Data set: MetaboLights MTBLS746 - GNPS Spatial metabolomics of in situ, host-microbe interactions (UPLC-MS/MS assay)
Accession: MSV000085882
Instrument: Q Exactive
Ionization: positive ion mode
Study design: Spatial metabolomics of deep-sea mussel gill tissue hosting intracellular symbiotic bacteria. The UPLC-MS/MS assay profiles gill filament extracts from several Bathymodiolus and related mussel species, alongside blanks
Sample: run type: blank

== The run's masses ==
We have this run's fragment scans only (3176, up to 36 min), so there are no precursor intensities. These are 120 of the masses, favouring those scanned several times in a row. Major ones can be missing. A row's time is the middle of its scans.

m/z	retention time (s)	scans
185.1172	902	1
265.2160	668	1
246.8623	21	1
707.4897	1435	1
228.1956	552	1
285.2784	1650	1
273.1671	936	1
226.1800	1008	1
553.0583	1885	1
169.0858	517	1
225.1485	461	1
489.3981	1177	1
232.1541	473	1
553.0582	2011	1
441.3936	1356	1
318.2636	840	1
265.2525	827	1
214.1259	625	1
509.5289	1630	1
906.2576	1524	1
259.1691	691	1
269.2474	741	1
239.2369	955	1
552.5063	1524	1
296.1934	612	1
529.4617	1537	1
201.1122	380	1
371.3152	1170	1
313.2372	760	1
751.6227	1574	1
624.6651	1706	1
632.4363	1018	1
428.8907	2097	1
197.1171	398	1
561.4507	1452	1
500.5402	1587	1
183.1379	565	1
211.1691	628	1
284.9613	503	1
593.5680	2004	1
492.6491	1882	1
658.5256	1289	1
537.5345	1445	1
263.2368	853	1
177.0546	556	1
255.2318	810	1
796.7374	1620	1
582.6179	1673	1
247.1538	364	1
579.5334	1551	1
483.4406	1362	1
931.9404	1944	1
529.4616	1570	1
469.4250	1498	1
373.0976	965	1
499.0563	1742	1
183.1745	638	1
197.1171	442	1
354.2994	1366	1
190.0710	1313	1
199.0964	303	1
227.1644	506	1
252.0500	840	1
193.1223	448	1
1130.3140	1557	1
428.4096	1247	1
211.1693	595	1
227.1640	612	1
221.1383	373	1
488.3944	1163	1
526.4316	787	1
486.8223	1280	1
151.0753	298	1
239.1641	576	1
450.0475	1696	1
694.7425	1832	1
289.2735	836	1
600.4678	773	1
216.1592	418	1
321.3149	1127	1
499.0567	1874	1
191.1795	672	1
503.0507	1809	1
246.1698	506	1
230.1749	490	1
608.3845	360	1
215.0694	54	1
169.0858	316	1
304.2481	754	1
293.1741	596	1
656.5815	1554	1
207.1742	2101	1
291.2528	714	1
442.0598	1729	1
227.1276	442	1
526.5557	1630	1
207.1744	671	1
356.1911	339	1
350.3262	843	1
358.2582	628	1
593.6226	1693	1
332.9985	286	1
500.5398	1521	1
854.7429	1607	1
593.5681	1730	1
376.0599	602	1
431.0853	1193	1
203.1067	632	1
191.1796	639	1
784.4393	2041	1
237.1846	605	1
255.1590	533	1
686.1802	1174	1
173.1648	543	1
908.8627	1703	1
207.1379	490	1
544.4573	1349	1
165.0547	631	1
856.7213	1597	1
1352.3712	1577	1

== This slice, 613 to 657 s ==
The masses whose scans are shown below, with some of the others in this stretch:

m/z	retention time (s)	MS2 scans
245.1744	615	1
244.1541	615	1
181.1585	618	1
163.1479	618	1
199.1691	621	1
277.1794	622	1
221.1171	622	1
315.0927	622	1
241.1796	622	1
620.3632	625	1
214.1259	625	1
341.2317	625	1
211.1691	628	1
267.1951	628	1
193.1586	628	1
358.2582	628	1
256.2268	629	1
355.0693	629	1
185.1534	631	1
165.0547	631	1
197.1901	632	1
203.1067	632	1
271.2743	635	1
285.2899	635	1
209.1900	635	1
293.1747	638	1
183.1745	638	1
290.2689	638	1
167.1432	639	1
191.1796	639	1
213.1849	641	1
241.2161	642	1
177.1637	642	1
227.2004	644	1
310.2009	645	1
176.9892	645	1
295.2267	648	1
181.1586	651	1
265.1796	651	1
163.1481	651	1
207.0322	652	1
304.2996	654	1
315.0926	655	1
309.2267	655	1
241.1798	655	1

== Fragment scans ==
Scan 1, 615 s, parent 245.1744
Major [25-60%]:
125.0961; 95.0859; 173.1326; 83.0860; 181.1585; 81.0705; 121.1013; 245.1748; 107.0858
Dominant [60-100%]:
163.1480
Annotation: Level 3: C13H24O4 | [M+H]+ | Brassylic acid or isomer | O=C(O)CCCCCCCCCCCC(=O)O Branching and double-bond position are not determined by this spectrum.
Peak formulas, by exact mass:
m/z 81.0705 C6H9+
m/z 83.0860 C6H11+
m/z 95.0859 C7H11+
m/z 107.0858 C8H11+
m/z 121.1013 C9H13+
m/z 125.0961 C8H13O+
m/z 163.1480 C12H19+
m/z 173.1326 C13H17+
m/z 181.1585 C12H21O+ (CH2O2 + H2O lost)
m/z 245.1748 C13H25O4+ (precursor)

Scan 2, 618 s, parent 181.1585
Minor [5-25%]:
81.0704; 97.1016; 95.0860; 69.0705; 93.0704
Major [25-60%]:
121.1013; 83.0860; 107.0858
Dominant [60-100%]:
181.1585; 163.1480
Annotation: Ion formula C12H21O+; adduct and structure open.
Peak formulas, by exact mass:
m/z 69.0705 C5H9+
m/z 81.0704 C6H9+
m/z 83.0860 C6H11+ (C6H10O lost)
m/z 93.0704 C7H9+ (C5H12O lost)
m/z 95.0860 C7H11+ (C5H10O lost)
m/z 97.1016 C7H13+ (C5H8O lost)
m/z 107.0858 C8H11+ (C4H10O lost)
m/z 121.1013 C9H13+ (C3H8O lost)
m/z 163.1480 C12H19+ (H2O lost)
m/z 181.1585 C12H21O+ (precursor)

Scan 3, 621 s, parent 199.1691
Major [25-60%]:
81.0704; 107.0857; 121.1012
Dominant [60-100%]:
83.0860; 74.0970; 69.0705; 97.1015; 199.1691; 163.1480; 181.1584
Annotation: Ion formula C12H23O2+; adduct and structure open.
Peak formulas, by exact mass:
m/z 69.0705 C5H9+
m/z 81.0704 C6H9+
m/z 83.0860 C6H11+
m/z 97.1015 C7H13+
m/z 107.0857 C8H11+
m/z 121.1012 C9H13+
m/z 163.1480 C12H19+ (2 H2O lost)
m/z 181.1584 C12H21O+ (H2O lost)
m/z 199.1691 C12H23O2+ (precursor)

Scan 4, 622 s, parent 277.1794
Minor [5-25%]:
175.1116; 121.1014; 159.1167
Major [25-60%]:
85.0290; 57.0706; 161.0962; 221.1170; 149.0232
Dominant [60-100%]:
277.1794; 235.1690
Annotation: Ion formula C17H25O3+; adduct and structure open.
Peak formulas, by exact mass:
m/z 57.0706 C4H9+
m/z 85.0290 C4H5O2+
m/z 121.1014 C9H13+
m/z 149.0232 C8H5O3+
m/z 159.1167 C12H15+
m/z 161.0962 C11H13O+
m/z 175.1116 C12H15O+
m/z 221.1170 C13H17O3+ (C4H8 lost)
m/z 235.1690 C15H23O2+ (C2H2O lost)
m/z 277.1794 C17H25O3+ (precursor)

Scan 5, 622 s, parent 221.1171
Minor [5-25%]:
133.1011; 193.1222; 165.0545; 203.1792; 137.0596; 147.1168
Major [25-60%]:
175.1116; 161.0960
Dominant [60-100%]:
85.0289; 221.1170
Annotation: Ion formula C13H17O3+; adduct and structure open. Possibly formed in the source.
Peak formulas, by exact mass:
m/z 85.0289 C4H5O2+
m/z 133.1011 C10H13+ (C3H4O3 lost)
m/z 137.0596 C8H9O2+ (C5H8O lost)
m/z 147.1168 C11H15+ (C2H2O3 lost)
m/z 161.0960 C11H13O+ (C2H4O2 lost)
m/z 165.0545 C9H9O3+ (C4H8 lost)
m/z 175.1116 C12H15O+ (CH2O2 lost)
m/z 193.1222 C12H17O2+ (CO lost)
m/z 221.1170 C13H17O3+ (precursor)

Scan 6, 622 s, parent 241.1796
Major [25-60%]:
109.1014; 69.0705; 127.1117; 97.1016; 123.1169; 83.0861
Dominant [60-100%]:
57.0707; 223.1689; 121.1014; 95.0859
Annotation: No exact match. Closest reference: 12-Hydroxy lauric acid, O=C(O)CCCCCCCCCCCO ([M+H-H2O]+ 199.1693), shifted by +42.0106 (+C2H2O). 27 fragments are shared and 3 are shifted. Ion formula C14H25O3+. Likely change: an acetyl group added. The scaffold is a hypothesis.
Peak formulas, by exact mass:
m/z 57.0707 C4H9+
m/z 69.0705 C5H9+
m/z 83.0861 C6H11+
m/z 95.0859 C7H11+
m/z 97.1016 C7H13+
m/z 109.1014 C8H13+
m/z 121.1014 C9H13+
m/z 123.1169 C9H15+
m/z 127.1117 C8H15O+
m/z 223.1689 C14H23O2+ (H2O lost)

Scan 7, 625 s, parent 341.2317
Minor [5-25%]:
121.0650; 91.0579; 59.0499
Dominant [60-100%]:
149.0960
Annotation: Tentative composition C19H33O5+.
Peak formulas, by exact mass:
m/z 59.0499 C3H7O+
m/z 121.0650 C8H9O+
m/z 149.0960 C10H13O+

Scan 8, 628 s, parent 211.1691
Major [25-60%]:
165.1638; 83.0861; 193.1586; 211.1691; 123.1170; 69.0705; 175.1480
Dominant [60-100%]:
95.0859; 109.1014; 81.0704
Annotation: Ion formula C13H23O2+; adduct and structure open.
Peak formulas, by exact mass:
m/z 69.0705 C5H9+
m/z 81.0704 C6H9+
m/z 83.0861 C6H11+
m/z 95.0859 C7H11+
m/z 109.1014 C8H13+
m/z 123.1170 C9H15+ (C4H8O2 lost)
m/z 165.1638 C12H21+ (CH2O2 lost)
m/z 175.1480 C13H19+ (2 H2O lost)
m/z 193.1586 C13H21O+ (H2O lost)
m/z 211.1691 C13H23O2+ (precursor)

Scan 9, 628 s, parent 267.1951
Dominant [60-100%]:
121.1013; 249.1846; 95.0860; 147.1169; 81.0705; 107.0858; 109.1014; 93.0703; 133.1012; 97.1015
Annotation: Ion formula C16H27O3+; adduct and structure open.
Peak formulas, by exact mass:
m/z 81.0705 C6H9+
m/z 93.0703 C7H9+
m/z 95.0860 C7H11+
m/z 97.1015 C7H13+
m/z 107.0858 C8H11+
m/z 109.1014 C8H13+
m/z 121.1013 C9H13+
m/z 133.1012 C10H13+
m/z 147.1169 C11H15+
m/z 249.1846 C16H25O2+ (H2O lost)

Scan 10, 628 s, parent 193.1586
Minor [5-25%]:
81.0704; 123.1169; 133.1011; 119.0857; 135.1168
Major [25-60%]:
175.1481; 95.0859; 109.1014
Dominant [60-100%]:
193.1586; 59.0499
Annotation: Ion formula C13H21O+; adduct and structure open.
Peak formulas, by exact mass:
m/z 59.0499 C3H7O+
m/z 81.0704 C6H9+
m/z 95.0859 C7H11+ (C6H10O lost)
m/z 109.1014 C8H13+ (C5H8O lost)
m/z 119.0857 C9H11+ (C4H10O lost)
m/z 123.1169 C9H15+ (C4H6O lost)
m/z 133.1011 C10H13+ (C3H8O lost)
m/z 135.1168 C10H15+ (C3H6O lost)
m/z 175.1481 C13H19+ (H2O lost)
m/z 193.1586 C13H21O+ (precursor)

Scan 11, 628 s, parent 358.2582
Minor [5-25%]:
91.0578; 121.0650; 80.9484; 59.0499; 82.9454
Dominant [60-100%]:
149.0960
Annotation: Candidate ion formulas, none certain: C19H36NO5+, score 0.59. The first would be C19H35NO5 as [M+H]+. Under C19H36NO5+: fragments: 149.0960 C10H13O+, 121.0650 C8H9O+, 59.0499 C3H7O+.

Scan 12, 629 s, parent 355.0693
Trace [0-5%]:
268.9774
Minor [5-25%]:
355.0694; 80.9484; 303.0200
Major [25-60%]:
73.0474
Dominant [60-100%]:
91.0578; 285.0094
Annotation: Likely siloxane background ion.

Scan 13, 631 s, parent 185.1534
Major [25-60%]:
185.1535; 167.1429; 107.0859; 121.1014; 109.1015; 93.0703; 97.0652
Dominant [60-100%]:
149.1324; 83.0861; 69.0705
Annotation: [M+H]+ of C11H20O2; probably delta-Undecalactone, CCCCCCC1CCCC(=O)O1 or a near isomer.
Peak formulas, by exact mass:
m/z 69.0705 C5H9+
m/z 83.0861 C6H11+
m/z 93.0703 C7H9+
m/z 97.0652 C6H9O+ (C5H12O lost)
m/z 107.0859 C8H11+
m/z 109.1015 C8H13+ (C3H8O2 lost)
m/z 121.1014 C9H13+
m/z 149.1324 C11H17+ (2 H2O lost)
m/z 167.1429 C11H19O+ (H2O lost)
m/z 185.1535 C11H21O2+ (precursor)
Candidates, with the chance of each:
delta-Undecalactone, CCCCCCC1CCCC(=O)O1 as [M+H]+ (31%)
11-hydroxyundecanoic acid, O=C(O)CCCCCCCCCCO as [M+H-H2O]+ (6%)
CCCCCCC1(C)CCC(=O)O1 as [M+H]+ (4%)
other (59%)

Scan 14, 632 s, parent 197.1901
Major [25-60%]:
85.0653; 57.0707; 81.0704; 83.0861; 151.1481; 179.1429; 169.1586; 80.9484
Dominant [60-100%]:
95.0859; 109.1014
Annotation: Ion formula C13H25O+; adduct and structure open.
Peak formulas, by exact mass:
m/z 57.0707 C4H9+
m/z 81.0704 C6H9+
m/z 83.0861 C6H11+
m/z 85.0653 C5H9O+
m/z 95.0859 C7H11+
m/z 109.1014 C8H13+ (C5H12O lost)
m/z 151.1481 C11H19+ (C2H6O lost)
m/z 169.1586 C11H21O+ (C2H4 lost)

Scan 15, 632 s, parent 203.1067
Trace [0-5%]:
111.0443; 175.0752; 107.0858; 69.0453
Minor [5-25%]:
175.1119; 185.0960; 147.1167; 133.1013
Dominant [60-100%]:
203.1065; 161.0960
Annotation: Ion formula C13H15O2+; adduct and structure open.
Peak formulas, by exact mass:
m/z 107.0858 C8H11+ (C5H4O2 lost)
m/z 111.0443 C6H7O2+ (C7H8 lost)
m/z 133.1013 C10H13+ (C3H2O2 lost)
m/z 147.1167 C11H15+ (C2O2 lost)
m/z 161.0960 C11H13O+ (C2H2O lost)
m/z 175.0752 C11H11O2+ (C2H4 lost)
m/z 175.1119 C12H15O+ (CO lost)
m/z 185.0960 C13H13O+ (H2O lost)
m/z 203.1065 C13H15O2+ (precursor)

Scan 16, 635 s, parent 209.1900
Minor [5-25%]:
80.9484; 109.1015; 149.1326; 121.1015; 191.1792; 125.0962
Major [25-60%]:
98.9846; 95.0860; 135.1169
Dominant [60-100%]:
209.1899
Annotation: Likely formula C14H24O ([M+H]+, ion C14H25O+).
Peak formulas, by exact mass:
m/z 95.0860 C7H11+
m/z 109.1015 C8H13+
m/z 121.1015 C9H13+ (C5H12O lost)
m/z 125.0962 C8H13O+ (C6H12 lost)
m/z 135.1169 C10H15+ (C4H10O lost)
m/z 149.1326 C11H17+ (C3H8O lost)
m/z 191.1792 C14H23+ (H2O lost)
m/z 209.1899 C14H25O+ (precursor)

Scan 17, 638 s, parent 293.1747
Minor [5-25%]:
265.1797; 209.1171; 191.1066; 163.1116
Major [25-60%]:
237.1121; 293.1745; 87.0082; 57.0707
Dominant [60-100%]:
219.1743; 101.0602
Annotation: Likely formula C17H24O4 ([M+H]+, ion C17H25O4+).
Peak formulas, by exact mass:
m/z 57.0707 C4H9+
m/z 87.0082 C3H3O3+
m/z 101.0602 C5H9O2+
m/z 163.1116 C11H15O+
m/z 191.1066 C12H15O2+
m/z 209.1171 C12H17O3+ (C5H8O lost)
m/z 219.1743 C15H23O+ (C2H2O3 lost)
m/z 237.1121 C13H17O4+ (C4H8 lost)
m/z 265.1797 C16H25O3+ (CO lost)
m/z 293.1745 C17H25O4+ (precursor)

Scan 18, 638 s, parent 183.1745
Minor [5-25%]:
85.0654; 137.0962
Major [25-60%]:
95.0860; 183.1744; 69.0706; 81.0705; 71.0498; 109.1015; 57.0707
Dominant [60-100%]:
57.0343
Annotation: Likely formula C12H22O ([M+H]+, ion C12H23O+).
Peak formulas, by exact mass:
m/z 57.0343 C3H5O+
m/z 57.0707 C4H9+
m/z 69.0706 C5H9+
m/z 71.0498 C4H7O+
m/z 81.0705 C6H9+
m/z 85.0654 C5H9O+ (C7H14 lost)
m/z 95.0860 C7H11+ (C5H12O lost)
m/z 109.1015 C8H13+ (C4H10O lost)
m/z 183.1744 C12H23O+ (precursor)

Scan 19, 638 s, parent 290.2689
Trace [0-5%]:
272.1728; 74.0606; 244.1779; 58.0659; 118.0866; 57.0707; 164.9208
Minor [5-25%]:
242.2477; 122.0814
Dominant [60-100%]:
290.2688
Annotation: Ion formula C16H36NO3+; adduct and structure open. Class: Organonitrogen compounds.
Peak formulas, by exact mass:
m/z 57.0707 C4H9+
m/z 58.0659 C3H8N+
m/z 74.0606 C3H8NO+
m/z 118.0866 C5H12NO2+
m/z 122.0814 C4H12NO3+
m/z 242.2477 C15H32NO+ (CH4O2 lost)
m/z 290.2688 C16H36NO3+ (precursor)

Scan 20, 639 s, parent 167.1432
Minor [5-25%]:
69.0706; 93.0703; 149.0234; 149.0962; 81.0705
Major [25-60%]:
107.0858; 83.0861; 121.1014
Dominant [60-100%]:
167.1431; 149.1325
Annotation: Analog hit: 12-Hydroxy lauric acid | O=C(O)CCCCCCCCCCCO | [M+H-2H2O]+ | delta -14.0157 | -CH2. (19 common, 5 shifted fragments) Ion formula C11H19O+. Treat the relationship as a lead only.
Peak formulas, by exact mass:
m/z 69.0706 C5H9+ (C6H10O lost)
m/z 81.0705 C6H9+ (C5H10O lost)
m/z 83.0861 C6H11+ (C5H8O lost)
m/z 93.0703 C7H9+ (C4H10O lost)
m/z 107.0858 C8H11+ (C3H8O lost)
m/z 121.1014 C9H13+ (C2H6O lost)
m/z 149.1325 C11H17+ (H2O lost)
m/z 167.1431 C11H19O+ (precursor)

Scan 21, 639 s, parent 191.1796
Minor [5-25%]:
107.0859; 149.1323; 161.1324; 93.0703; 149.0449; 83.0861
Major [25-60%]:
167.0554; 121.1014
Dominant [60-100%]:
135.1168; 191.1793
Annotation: Elutes with scan 16, and together they fit one molecule, C14H24O, as [M+H]+ there and [M+H-H2O]+ here. That would make the ion C14H23+.
Peak formulas, by exact mass:
m/z 83.0861 C6H11+
m/z 93.0703 C7H9+ (C7H14 lost)
m/z 107.0859 C8H11+ (C6H12 lost)
m/z 121.1014 C9H13+ (C5H10 lost)
m/z 135.1168 C10H15+ (C4H8 lost)
m/z 149.1323 C11H17+ (C3H6 lost)
m/z 161.1324 C12H17+ (C2H6 lost)
m/z 191.1793 C14H23+ (precursor)
Candidates for C14H24O [M+H-H2O]+, with the chance of each:
CC(C)=CC1(O)C2(C)CCC(C2)C1(C)C (8%)
2-methyl-4-(2,6,6-trimethylcyclohexen-1-yl)but-3-en-2-ol, CC1=C(C=CC(C)(C)O)C(C)(C)CCC1 (4%)
1,2,3,3,5,6-hexamethylbicyclo[2.2.2]oct-5-en-2-ol, CC1=C(C)C2(C)CCC1C(C)(C)C2(C)O (3%)
other (85%)

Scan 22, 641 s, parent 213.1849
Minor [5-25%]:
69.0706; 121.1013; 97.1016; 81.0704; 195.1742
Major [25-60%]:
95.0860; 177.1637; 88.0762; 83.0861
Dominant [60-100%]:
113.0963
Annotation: Likely formula C13H24O2 ([M+H]+, ion C13H25O2+).
Peak formulas, by exact mass:
m/z 69.0706 C5H9+
m/z 81.0704 C6H9+
m/z 83.0861 C6H11+
m/z 95.0860 C7H11+
m/z 97.1016 C7H13+
m/z 113.0963 C7H13O+
m/z 177.1637 C13H21+ (2 H2O lost)
m/z 195.1742 C13H23O+ (H2O lost)

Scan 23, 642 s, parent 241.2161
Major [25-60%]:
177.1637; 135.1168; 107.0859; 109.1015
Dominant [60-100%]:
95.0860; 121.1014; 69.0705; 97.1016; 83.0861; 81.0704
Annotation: Likely formula C15H28O2 ([M+H]+, ion C15H29O2+). Class: Fatty Acyls.
Peak formulas, by exact mass:
m/z 69.0705 C5H9+
m/z 81.0704 C6H9+
m/z 83.0861 C6H11+
m/z 95.0860 C7H11+
m/z 97.1016 C7H13+
m/z 107.0859 C8H11+
m/z 109.1015 C8H13+
m/z 121.1014 C9H13+
m/z 177.1637 C13H21+

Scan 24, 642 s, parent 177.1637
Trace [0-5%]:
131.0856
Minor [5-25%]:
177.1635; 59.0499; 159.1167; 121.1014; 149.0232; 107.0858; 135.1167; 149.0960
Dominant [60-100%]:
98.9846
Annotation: Ion formula C13H21+; adduct and structure open. Possibly formed in the source.

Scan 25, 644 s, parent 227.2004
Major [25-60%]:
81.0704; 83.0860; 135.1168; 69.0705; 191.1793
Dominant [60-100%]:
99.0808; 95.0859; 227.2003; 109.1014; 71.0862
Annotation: Likely formula C14H26O2 ([M+H]+, ion C14H27O2+).
Peak formulas, by exact mass:
m/z 69.0705 C5H9+
m/z 71.0862 C5H11+
m/z 81.0704 C6H9+
m/z 83.0860 C6H11+
m/z 95.0859 C7H11+
m/z 99.0808 C6H11O+
m/z 109.1014 C8H13+
m/z 191.1793 C14H23+ (2 H2O lost)
m/z 227.2003 C14H27O2+ (precursor)

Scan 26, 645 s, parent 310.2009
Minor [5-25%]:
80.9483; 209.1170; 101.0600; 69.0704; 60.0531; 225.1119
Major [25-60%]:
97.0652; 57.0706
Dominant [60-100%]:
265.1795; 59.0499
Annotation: Ion formula C17H28NO4+; adduct and structure open.
Peak formulas, by exact mass:
m/z 57.0706 C4H9+
m/z 59.0499 C3H7O+
m/z 69.0704 C5H9+
m/z 97.0652 C6H9O+
m/z 101.0600 C5H9O2+
m/z 209.1170 C12H17O3+
m/z 225.1119 C12H17O4+ (C5H11N lost)
m/z 265.1795 C16H25O3+ (CH3NO lost)

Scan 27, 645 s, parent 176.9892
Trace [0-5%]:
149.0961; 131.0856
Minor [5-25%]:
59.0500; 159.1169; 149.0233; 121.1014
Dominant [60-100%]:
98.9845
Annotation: No confident match or formula.

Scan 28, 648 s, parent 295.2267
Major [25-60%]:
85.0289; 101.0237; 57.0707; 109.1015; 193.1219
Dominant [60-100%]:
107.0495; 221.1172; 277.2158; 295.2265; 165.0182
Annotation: Ion formula C18H31O3+; adduct and structure open.
Peak formulas, by exact mass:
m/z 57.0707 C4H9+
m/z 85.0289 C4H5O2+
m/z 101.0237 C4H5O3+
m/z 107.0495 C7H7O+
m/z 109.1015 C8H13+
m/z 193.1219 C12H17O2+
m/z 277.2158 C18H29O2+ (H2O lost)
m/z 295.2265 C18H31O3+ (precursor)
Candidates for C18H30O3 [M+H]+, with the chance of each:
etheroleic acid, CCCCC=COC=CC=CCCCCCCCC(=O)O (7%)
other (93%)

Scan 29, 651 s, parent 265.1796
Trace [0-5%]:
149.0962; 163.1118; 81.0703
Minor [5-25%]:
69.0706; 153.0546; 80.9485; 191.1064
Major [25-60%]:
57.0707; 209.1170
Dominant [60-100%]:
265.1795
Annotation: Ion formula C16H25O3+; adduct and structure open.
Peak formulas, by exact mass:
m/z 57.0707 C4H9+
m/z 69.0706 C5H9+
m/z 81.0703 C6H9+
m/z 149.0962 C10H13O+
m/z 153.0546 C8H9O3+
m/z 163.1118 C11H15O+
m/z 191.1064 C12H15O2+ (C4H10O lost)
m/z 209.1170 C12H17O3+ (C4H8 lost)
m/z 265.1795 C16H25O3+ (precursor)

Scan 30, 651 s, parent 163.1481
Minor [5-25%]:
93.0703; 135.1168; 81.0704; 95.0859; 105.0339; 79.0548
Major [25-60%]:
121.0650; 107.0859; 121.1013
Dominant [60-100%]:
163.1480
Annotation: Ion formula C12H19+; adduct and structure open. Possibly formed in the source.
Peak formulas, by exact mass:
m/z 79.0548 C6H7+ (C6H12 lost)
m/z 81.0704 C6H9+ (C6H10 lost)
m/z 93.0703 C7H9+ (C5H10 lost)
m/z 95.0859 C7H11+ (C5H8 lost)
m/z 107.0859 C8H11+ (C4H8 lost)
m/z 121.1013 C9H13+ (C3H6 lost)
m/z 135.1168 C10H15+ (C2H4 lost)
m/z 163.1480 C12H19+ (precursor)

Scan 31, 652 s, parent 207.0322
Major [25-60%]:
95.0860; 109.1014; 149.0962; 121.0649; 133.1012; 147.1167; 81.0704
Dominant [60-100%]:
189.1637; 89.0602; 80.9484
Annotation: By mass alone: 89.0602 C4H9O2+, 81.0704 C6H9+. Commonly read as 89.0602 (polyethylene glycol unit), though other structures fit.

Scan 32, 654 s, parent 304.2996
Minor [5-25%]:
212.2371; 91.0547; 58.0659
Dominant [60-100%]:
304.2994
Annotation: Benzododecinium, CCCCCCCCCCCC[N+](C)(C)Cc1ccccc1 or a close isomer (C21H38N, [M]+). Class: Benzene and substituted derivatives.
Peak formulas, by exact mass:
m/z 58.0659 C3H8N+
m/z 91.0547 C7H7+
m/z 212.2371 C14H30N+ (C7H8 lost)
m/z 304.2994 C21H38N+ (precursor)

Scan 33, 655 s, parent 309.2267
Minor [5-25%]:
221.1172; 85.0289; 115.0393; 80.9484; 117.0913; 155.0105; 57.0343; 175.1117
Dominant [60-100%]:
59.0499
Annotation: Tentatively PPG (5), CC(O)COC(C)COC(C)COC(C)COC(C)CO or a related isomer (C15H32O6, [M+H]+). Class: Organooxygen compounds.
Peak formulas, by exact mass:
m/z 57.0343 C3H5O+
m/z 59.0499 C3H7O+
m/z 85.0289 C4H5O2+
m/z 115.0393 C5H7O3+
m/z 117.0913 C6H13O2+
Candidates for C15H32O6 [M+H]+, with the chance of each:
PPG (5), CC(O)COC(C)COC(C)COC(C)COC(C)CO (45%)
CC(O)COC(C)COCC(C)OCC(C)OCC(C)O (13%)
CC(O)COCC(C)OC(C)COCC(C)OC(C)CO (4%)
other (38%)

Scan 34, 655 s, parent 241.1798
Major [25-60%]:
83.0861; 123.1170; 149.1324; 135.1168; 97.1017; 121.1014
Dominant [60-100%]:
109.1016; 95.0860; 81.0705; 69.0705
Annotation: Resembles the [M+H-2H2O]+ spectrum of bempedoic acid (CC(C)(CCCCCC(O)CCCCCC(C)(C)C(=O)O)C(=O)O, m/z 309.2424); the precursor differs by -C5H8. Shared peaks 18, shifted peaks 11. That gives C14H25O3+. The formula is firmer than the structure.
Peak formulas, by exact mass:
m/z 69.0705 C5H9+
m/z 81.0705 C6H9+
m/z 83.0861 C6H11+
m/z 95.0860 C7H11+
m/z 97.1017 C7H13+
m/z 109.1016 C8H13+
m/z 121.1014 C9H13+
m/z 123.1170 C9H15+
m/z 135.1168 C10H15+
m/z 149.1324 C11H17+ (C3H8O3 lost)

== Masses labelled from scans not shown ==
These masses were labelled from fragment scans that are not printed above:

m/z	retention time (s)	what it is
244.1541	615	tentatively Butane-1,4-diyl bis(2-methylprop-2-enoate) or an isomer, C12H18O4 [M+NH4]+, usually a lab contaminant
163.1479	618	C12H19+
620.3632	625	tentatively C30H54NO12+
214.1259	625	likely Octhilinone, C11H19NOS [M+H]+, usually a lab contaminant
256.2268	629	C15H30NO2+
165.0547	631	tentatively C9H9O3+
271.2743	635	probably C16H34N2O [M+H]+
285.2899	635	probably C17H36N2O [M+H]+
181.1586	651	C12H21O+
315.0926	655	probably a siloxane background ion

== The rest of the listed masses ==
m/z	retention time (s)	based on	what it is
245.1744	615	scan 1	tentatively Brassylic acid or an isomer, C13H24O4 [M+H]+, usually a lab contaminant
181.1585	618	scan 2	C12H21O+
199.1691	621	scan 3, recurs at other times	C12H23O2+ (perhaps background, or a peak's tail)
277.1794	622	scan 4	C17H25O3+
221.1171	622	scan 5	C13H17O3+
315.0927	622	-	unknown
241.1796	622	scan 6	C14H25O3+
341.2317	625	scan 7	tentatively C19H33O5+
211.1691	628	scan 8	C13H23O2+
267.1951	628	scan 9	C16H27O3+
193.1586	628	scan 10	C13H21O+
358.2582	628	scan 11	unknown
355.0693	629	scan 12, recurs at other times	probably a siloxane background ion (perhaps background, or a peak's tail)
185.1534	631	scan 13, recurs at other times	likely delta-Undecalactone or an isomer, C11H20O2 [M+H]+ (perhaps background, or a peak's tail)
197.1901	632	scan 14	C13H25O+
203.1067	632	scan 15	C13H15O2+
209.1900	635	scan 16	probably C14H24O [M+H]+
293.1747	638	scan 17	probably C17H24O4 [M+H]+
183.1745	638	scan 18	probably C12H22O [M+H]+
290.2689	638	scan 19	C16H36NO3+
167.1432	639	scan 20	C11H19O+
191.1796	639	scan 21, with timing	probably [M+H-H2O]+ of the molecule that gives 209.1900 (C14H24O)
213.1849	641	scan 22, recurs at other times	probably C13H24O2 [M+H]+ (perhaps background, or a peak's tail)
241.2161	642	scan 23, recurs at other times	probably C15H28O2 [M+H]+ (perhaps background, or a peak's tail)
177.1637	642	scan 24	probably C13H21+
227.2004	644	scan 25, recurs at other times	probably C14H26O2 [M+H]+ (perhaps background, or a peak's tail)
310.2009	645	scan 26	C17H28NO4+
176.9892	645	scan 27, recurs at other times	unknown (perhaps background, or a peak's tail)
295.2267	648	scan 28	C18H31O3+
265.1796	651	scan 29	C16H25O3+
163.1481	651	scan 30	C12H19+
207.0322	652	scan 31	unknown
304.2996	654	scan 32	Benzododecinium or an isomer, C21H38N [M]+, usually a lab contaminant
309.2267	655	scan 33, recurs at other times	tentatively PPG (5) or an isomer, C15H32O6 [M+H]+, usually a lab contaminant (perhaps background, or a peak's tail)
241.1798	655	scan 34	C14H25O3+

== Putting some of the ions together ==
- At 635 s, 2 masses probably come from one molecule, C14H24O: 209.1900 [M+H]+ and 191.1796 [M+H-H2O]+.